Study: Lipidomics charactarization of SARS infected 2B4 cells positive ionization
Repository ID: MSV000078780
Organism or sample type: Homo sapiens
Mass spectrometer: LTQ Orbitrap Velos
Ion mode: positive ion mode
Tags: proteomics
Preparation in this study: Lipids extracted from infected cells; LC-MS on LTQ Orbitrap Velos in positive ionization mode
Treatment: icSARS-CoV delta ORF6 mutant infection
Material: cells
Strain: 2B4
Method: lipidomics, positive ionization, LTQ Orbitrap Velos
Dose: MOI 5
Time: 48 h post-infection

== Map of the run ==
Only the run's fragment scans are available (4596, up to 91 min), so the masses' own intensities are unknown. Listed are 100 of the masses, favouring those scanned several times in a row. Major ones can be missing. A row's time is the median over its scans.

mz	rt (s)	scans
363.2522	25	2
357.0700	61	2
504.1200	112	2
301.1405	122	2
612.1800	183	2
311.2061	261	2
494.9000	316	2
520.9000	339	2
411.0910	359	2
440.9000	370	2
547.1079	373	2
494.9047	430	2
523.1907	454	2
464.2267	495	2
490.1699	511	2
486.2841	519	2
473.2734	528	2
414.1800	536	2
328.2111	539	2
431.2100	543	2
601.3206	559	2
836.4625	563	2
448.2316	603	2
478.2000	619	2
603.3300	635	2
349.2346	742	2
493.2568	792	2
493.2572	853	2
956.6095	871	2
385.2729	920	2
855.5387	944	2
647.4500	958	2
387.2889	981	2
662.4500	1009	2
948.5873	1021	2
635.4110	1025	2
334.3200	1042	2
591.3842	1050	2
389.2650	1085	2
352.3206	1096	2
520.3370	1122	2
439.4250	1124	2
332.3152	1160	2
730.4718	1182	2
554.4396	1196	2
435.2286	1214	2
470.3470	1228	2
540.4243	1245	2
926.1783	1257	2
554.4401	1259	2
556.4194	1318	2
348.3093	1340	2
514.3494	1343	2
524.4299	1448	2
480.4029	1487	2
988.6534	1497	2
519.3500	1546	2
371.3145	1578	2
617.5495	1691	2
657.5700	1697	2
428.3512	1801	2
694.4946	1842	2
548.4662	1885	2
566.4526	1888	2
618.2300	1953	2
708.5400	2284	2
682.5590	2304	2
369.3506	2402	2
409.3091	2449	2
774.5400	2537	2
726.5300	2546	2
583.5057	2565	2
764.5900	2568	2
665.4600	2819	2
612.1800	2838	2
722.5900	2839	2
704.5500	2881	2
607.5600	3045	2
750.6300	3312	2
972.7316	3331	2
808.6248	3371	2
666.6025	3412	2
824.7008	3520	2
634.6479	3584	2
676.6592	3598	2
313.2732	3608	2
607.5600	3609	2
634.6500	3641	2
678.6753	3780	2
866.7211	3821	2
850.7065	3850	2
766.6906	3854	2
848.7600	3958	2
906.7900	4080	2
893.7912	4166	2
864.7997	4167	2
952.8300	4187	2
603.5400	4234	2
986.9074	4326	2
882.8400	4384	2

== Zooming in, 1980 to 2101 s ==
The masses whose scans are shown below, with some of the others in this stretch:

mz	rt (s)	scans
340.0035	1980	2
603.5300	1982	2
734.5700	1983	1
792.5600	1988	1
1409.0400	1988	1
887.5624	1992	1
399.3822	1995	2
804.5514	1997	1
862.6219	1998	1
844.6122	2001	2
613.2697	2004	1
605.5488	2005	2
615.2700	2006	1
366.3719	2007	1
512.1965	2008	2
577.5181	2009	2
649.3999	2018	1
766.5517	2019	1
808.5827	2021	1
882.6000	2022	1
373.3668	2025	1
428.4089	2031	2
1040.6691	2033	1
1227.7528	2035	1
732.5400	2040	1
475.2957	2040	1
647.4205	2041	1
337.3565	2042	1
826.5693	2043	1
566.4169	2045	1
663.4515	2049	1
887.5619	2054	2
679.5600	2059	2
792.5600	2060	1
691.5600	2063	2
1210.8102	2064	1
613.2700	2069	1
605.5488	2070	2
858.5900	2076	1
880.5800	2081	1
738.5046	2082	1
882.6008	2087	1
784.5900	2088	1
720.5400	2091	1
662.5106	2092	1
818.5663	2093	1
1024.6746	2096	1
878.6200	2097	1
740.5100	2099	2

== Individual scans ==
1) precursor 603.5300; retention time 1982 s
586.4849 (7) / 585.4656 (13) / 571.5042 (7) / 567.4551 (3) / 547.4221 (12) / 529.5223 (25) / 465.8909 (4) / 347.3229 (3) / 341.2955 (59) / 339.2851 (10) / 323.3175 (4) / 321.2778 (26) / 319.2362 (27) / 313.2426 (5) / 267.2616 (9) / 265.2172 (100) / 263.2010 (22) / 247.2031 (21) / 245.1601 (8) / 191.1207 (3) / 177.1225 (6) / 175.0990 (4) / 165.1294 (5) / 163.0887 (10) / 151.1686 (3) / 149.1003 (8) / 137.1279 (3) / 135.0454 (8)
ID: The ion is C39H71O4+. This scan alone may not settle the call.

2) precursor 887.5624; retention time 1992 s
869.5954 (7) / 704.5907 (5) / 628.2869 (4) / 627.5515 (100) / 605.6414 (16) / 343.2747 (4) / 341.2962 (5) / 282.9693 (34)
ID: The ion is C45H85NaO13P+. This scan alone may not settle the call.

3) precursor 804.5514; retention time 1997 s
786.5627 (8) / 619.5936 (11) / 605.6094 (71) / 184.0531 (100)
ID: Ion formula probably C46H79NO8P+.

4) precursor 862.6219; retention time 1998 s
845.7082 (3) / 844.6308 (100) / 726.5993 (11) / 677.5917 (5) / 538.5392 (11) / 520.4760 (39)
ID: Ion formula probably C46H88NO13+. This scan alone may not settle the call. Some main peaks are unassigned, so the spectrum may be mixed.

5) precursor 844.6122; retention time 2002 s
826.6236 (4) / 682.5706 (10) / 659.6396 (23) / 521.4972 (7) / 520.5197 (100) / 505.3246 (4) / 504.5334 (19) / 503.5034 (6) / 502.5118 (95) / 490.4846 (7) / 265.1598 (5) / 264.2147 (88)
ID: Likely the lipid Hex2Cer 34:1;O2 (C46H87NO13, [M+H-H2O]+). This scan alone may not settle the call.

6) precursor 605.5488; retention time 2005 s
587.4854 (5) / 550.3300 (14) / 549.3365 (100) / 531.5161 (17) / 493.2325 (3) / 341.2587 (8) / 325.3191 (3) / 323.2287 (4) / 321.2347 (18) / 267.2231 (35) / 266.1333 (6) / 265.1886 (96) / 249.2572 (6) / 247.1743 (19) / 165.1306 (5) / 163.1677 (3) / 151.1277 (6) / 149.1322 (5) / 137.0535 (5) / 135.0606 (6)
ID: The ion is C39H73O4+. This scan alone may not settle the call. Some main peaks are unassigned, so the spectrum may be mixed.

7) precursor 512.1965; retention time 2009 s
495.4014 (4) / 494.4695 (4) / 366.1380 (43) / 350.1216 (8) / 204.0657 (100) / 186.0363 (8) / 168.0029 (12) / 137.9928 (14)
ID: Tentatively globo-H, CC(=O)NC1C(O)OC(CO)C(O)C1OC1OC(CO)C(O)C(O)C1OC1OC(C)C(O)C(O)C1O or a related isomer (C20H35NO15, [M+H-H2O]+). Class: Organooxygen compounds. This scan alone may not settle the call.
Possible structures for C20H35NO15 [M+H-H2O]+ (probability):
globo-H, CC(=O)NC1C(O)OC(CO)C(O)C1OC1OC(CO)C(O)C(O)C1OC1OC(C)C(O)C(O)C1O 0.28
Glycan Le-X Trisaccharide, CC(=O)NC1C(O)OC(CO)C(OC2OC(CO)C(O)C(O)C2O)C1OC1OC(C)C(O)C(O)C1O 0.07
Glycan Le-A Trisaccharide, CC(=O)NC1C(O)OC(CO)C(OC2OC(C)C(O)C(O)C2O)C1OC1OC(CO)C(O)C(O)C1O 0.05
none of these 0.60
Peak formulas, by exact mass:
204.0657 = C11H10NO3+
350.1216 = C17H20NO7+
366.1380 = C14H24NO10+

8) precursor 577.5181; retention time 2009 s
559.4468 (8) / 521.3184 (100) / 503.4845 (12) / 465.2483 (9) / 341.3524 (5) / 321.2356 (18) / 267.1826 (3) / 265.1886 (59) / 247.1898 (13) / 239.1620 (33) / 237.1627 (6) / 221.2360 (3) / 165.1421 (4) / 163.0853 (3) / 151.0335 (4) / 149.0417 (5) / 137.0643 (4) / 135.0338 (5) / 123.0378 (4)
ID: The ion is C37H69O4+. This scan alone may not settle the call. Some main peaks are unassigned, so the spectrum may be mixed.

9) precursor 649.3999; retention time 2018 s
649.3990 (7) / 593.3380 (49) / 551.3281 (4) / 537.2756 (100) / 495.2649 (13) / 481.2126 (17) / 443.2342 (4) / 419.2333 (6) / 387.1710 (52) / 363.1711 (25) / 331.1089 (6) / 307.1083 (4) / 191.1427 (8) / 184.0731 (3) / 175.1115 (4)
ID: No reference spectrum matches. Formula candidates: C40H58O5P+ 0.47. Neutral losses: C4H8 to 593.3380.

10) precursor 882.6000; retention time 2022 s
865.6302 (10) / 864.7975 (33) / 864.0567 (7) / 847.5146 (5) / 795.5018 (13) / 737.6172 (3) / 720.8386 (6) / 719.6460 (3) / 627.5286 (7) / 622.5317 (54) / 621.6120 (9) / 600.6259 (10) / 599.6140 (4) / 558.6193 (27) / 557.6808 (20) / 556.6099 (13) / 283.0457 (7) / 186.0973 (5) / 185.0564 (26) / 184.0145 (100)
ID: C52H85NO8P+; most likely C52H84NO8P as [M+H]+. No structure assigned. Class: Glycerophospholipids.
Peak formulas, by exact mass:
185.0564 = C5H14O5P+

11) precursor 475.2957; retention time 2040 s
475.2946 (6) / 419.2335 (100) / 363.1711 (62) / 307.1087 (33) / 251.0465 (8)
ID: C28H44O4P+; most likely C28H43O4P as [M+H]+. No structure assigned.
Possible structures for C28H43O4P [M+H]+ (probability):
bis(2,4-ditert-butylphenyl) hydrogen phosphate, CC(C)(C)c1ccc(OP(=O)(O)Oc2ccc(C(C)(C)C)cc2C(C)(C)C)c(C(C)(C)C)c1 0.25
bis(3,5-ditert-butyl-4-hydroxyphenyl)phosphinic acid, CC(C)(C)c1cc(P(=O)(O)c2cc(C(C)(C)C)c(O)c(C(C)(C)C)c2)cc(C(C)(C)C)c1O 0.05
CC(C)(C)c1cc(-c2cc(C(C)(C)C)cc(C(C)(C)C)c2OP(O)O)c(O)c(C(C)(C)C)c1 0.04
bis(3,5-ditert-butylphenyl) hydrogen phosphate, CC(C)(C)c1cc(OP(=O)(O)Oc2cc(C(C)(C)C)cc(C(C)(C)C)c2)cc(C(C)(C)C)c1 0.03
CC(C)(C)c1cc(OPOc2cc(C(C)(C)C)c(O)c(C(C)(C)C)c2)cc(C(C)(C)C)c1O (in silico) 0.03
none of these 0.60
Peak formulas, by exact mass:
251.0465 = C12H12O4P+
307.1087 = C16H20O4P+
363.1711 = C20H28O4P+
419.2335 = C24H36O4P+
475.2946 = C28H44O4P+ precursor

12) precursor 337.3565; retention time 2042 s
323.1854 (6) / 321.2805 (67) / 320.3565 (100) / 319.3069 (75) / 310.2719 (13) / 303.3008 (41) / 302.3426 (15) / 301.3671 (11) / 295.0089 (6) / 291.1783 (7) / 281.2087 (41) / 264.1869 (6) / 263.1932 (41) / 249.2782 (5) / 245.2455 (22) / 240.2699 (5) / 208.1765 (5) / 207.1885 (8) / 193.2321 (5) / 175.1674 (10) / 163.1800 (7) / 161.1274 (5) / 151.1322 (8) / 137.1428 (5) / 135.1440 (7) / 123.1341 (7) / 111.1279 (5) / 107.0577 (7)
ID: Ion formula probably C22H45N2+. This scan alone may not settle the call. Some main peaks are unassigned, so the spectrum may be mixed.

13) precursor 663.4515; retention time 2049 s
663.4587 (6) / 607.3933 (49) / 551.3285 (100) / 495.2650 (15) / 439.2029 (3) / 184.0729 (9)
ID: Likely Tris(2,4-di-tert-butylphenyl)phosphate, CC(C)(C)c1ccc(OP(=O)(Oc2ccc(C(C)(C)C)cc2C(C)(C)C)Oc2ccc(C(C)(C)C)cc2C(C)(C)C)c(C(C)(C)C)c1 or a close isomer (C42H63O4P, [M+H]+). Class: Organic phosphoric acids and derivatives.
Possible structures for C42H63O4P [M+H]+ (probability):
Tris(2,4-di-tert-butylphenyl)phosphate, CC(C)(C)c1ccc(OP(=O)(Oc2ccc(C(C)(C)C)cc2C(C)(C)C)Oc2ccc(C(C)(C)C)cc2C(C)(C)C)c(C(C)(C)C)c1 0.38
none of these 0.62
Peak formulas, by exact mass:
495.2650 = C30H40O4P+
551.3285 = C34H48O4P+
607.3933 = C38H56O4P+
663.4587 = C42H64O4P+ precursor

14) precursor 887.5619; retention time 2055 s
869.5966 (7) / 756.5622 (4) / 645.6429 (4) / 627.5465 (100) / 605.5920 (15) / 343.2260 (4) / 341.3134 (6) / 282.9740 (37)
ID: Likely the lipid PI 38:4 (C47H83O13P, [M+H]+). This scan alone may not settle the call.

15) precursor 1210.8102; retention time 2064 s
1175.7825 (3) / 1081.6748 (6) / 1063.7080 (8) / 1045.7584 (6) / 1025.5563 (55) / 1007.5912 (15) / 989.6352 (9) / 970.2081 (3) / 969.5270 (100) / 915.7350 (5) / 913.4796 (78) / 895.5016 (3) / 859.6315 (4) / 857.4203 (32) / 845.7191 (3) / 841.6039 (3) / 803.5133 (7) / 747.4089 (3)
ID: C61H109N11NaO12+; most likely C61H109N11O12 as [M+Na]+. No structure assigned.

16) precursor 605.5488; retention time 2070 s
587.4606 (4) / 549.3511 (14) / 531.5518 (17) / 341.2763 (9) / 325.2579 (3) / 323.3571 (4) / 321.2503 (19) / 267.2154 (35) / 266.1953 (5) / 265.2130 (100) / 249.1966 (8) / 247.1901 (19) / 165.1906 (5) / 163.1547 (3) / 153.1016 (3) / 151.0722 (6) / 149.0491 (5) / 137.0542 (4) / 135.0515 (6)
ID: The ion is C39H73O4+. This scan alone may not settle the call.

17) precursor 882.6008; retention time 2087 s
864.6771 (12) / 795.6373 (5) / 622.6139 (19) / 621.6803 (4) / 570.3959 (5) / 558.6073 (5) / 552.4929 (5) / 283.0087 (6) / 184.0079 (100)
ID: Ion formula probably C52H85NO8P+. This scan alone may not settle the call.

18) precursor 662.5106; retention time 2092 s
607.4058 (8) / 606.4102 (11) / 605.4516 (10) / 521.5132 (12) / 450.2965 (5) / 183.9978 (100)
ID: Ion formula probably C36H73NO7P+. This scan alone may not settle the call. Some main peaks are unassigned, so the spectrum may be mixed.

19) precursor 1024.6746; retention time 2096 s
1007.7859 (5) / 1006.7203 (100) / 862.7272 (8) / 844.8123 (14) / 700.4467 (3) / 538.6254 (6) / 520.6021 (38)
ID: Ion formula probably C52H98NO18+. This scan alone may not settle the call. Some main peaks are unassigned, so the spectrum may be mixed.

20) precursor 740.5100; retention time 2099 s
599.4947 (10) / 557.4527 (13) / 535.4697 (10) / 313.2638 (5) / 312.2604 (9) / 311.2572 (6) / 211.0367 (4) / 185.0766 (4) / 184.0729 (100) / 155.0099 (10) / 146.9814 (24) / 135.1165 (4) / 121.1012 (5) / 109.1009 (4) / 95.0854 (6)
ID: Ion formula probably C41H73NO8P+. The selected precursor is its M+2 isotope peak.

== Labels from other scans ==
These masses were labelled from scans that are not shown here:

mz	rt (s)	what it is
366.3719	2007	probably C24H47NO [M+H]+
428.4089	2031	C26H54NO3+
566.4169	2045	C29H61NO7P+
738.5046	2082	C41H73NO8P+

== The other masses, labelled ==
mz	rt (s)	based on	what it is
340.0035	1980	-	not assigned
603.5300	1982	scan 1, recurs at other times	probably C39H71O4+ (perhaps background, or a peak's tail)
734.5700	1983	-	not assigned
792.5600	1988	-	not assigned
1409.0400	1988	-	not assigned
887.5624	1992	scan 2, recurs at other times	probably C45H85NaO13P+ (perhaps background, or a peak's tail)
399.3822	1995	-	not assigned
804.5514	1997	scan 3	tentatively C46H79NO8P+
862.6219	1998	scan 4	tentatively C46H88NO13+ (the spectrum may be mixed)
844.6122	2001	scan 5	likely Hex2Cer 34:1;O2, C46H87NO13 [M+H-H2O]+
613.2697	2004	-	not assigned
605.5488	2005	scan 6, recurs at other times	probably C39H73O4+ (the spectrum may be mixed) (perhaps background, or a peak's tail)
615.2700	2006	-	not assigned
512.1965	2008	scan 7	tentatively globo-H or an isomer, C20H35NO15 [M+H-H2O]+
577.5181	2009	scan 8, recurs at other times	probably C37H69O4+ (the spectrum may be mixed) (perhaps background, or a peak's tail)
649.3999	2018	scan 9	not assigned
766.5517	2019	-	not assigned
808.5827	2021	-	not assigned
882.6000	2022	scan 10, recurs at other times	probably C52H84NO8P [M+H]+ (perhaps background, or a peak's tail)
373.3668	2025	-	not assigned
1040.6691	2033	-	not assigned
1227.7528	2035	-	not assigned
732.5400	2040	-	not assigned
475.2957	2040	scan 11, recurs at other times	probably C28H43O4P [M+H]+ (perhaps background, or a peak's tail)
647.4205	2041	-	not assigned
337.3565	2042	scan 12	tentatively C22H45N2+ (the spectrum may be mixed)
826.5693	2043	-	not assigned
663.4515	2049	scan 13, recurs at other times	likely Tris(2,4-di-tert-butylphenyl)phosphate or an isomer, C42H63O4P [M+H]+, usually a lab contaminant (perhaps background, or a peak's tail)
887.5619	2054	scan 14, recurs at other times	likely PI 38:4, C47H83O13P [M+H]+ (perhaps background, or a peak's tail)
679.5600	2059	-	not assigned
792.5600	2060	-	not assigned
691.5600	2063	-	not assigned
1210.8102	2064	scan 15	probably C61H109N11O12 [M+Na]+
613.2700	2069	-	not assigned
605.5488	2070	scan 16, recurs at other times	probably C39H73O4+ (perhaps background, or a peak's tail)
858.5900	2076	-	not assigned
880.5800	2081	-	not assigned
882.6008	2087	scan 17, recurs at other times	tentatively C52H85NO8P+ (perhaps background, or a peak's tail)
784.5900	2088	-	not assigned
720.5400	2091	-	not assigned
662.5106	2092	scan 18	tentatively C36H73NO7P+ (the spectrum may be mixed)
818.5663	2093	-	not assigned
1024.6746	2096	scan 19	tentatively C52H98NO18+ (the spectrum may be mixed)
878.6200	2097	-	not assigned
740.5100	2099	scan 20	perhaps an isotope peak of C41H73NO8P+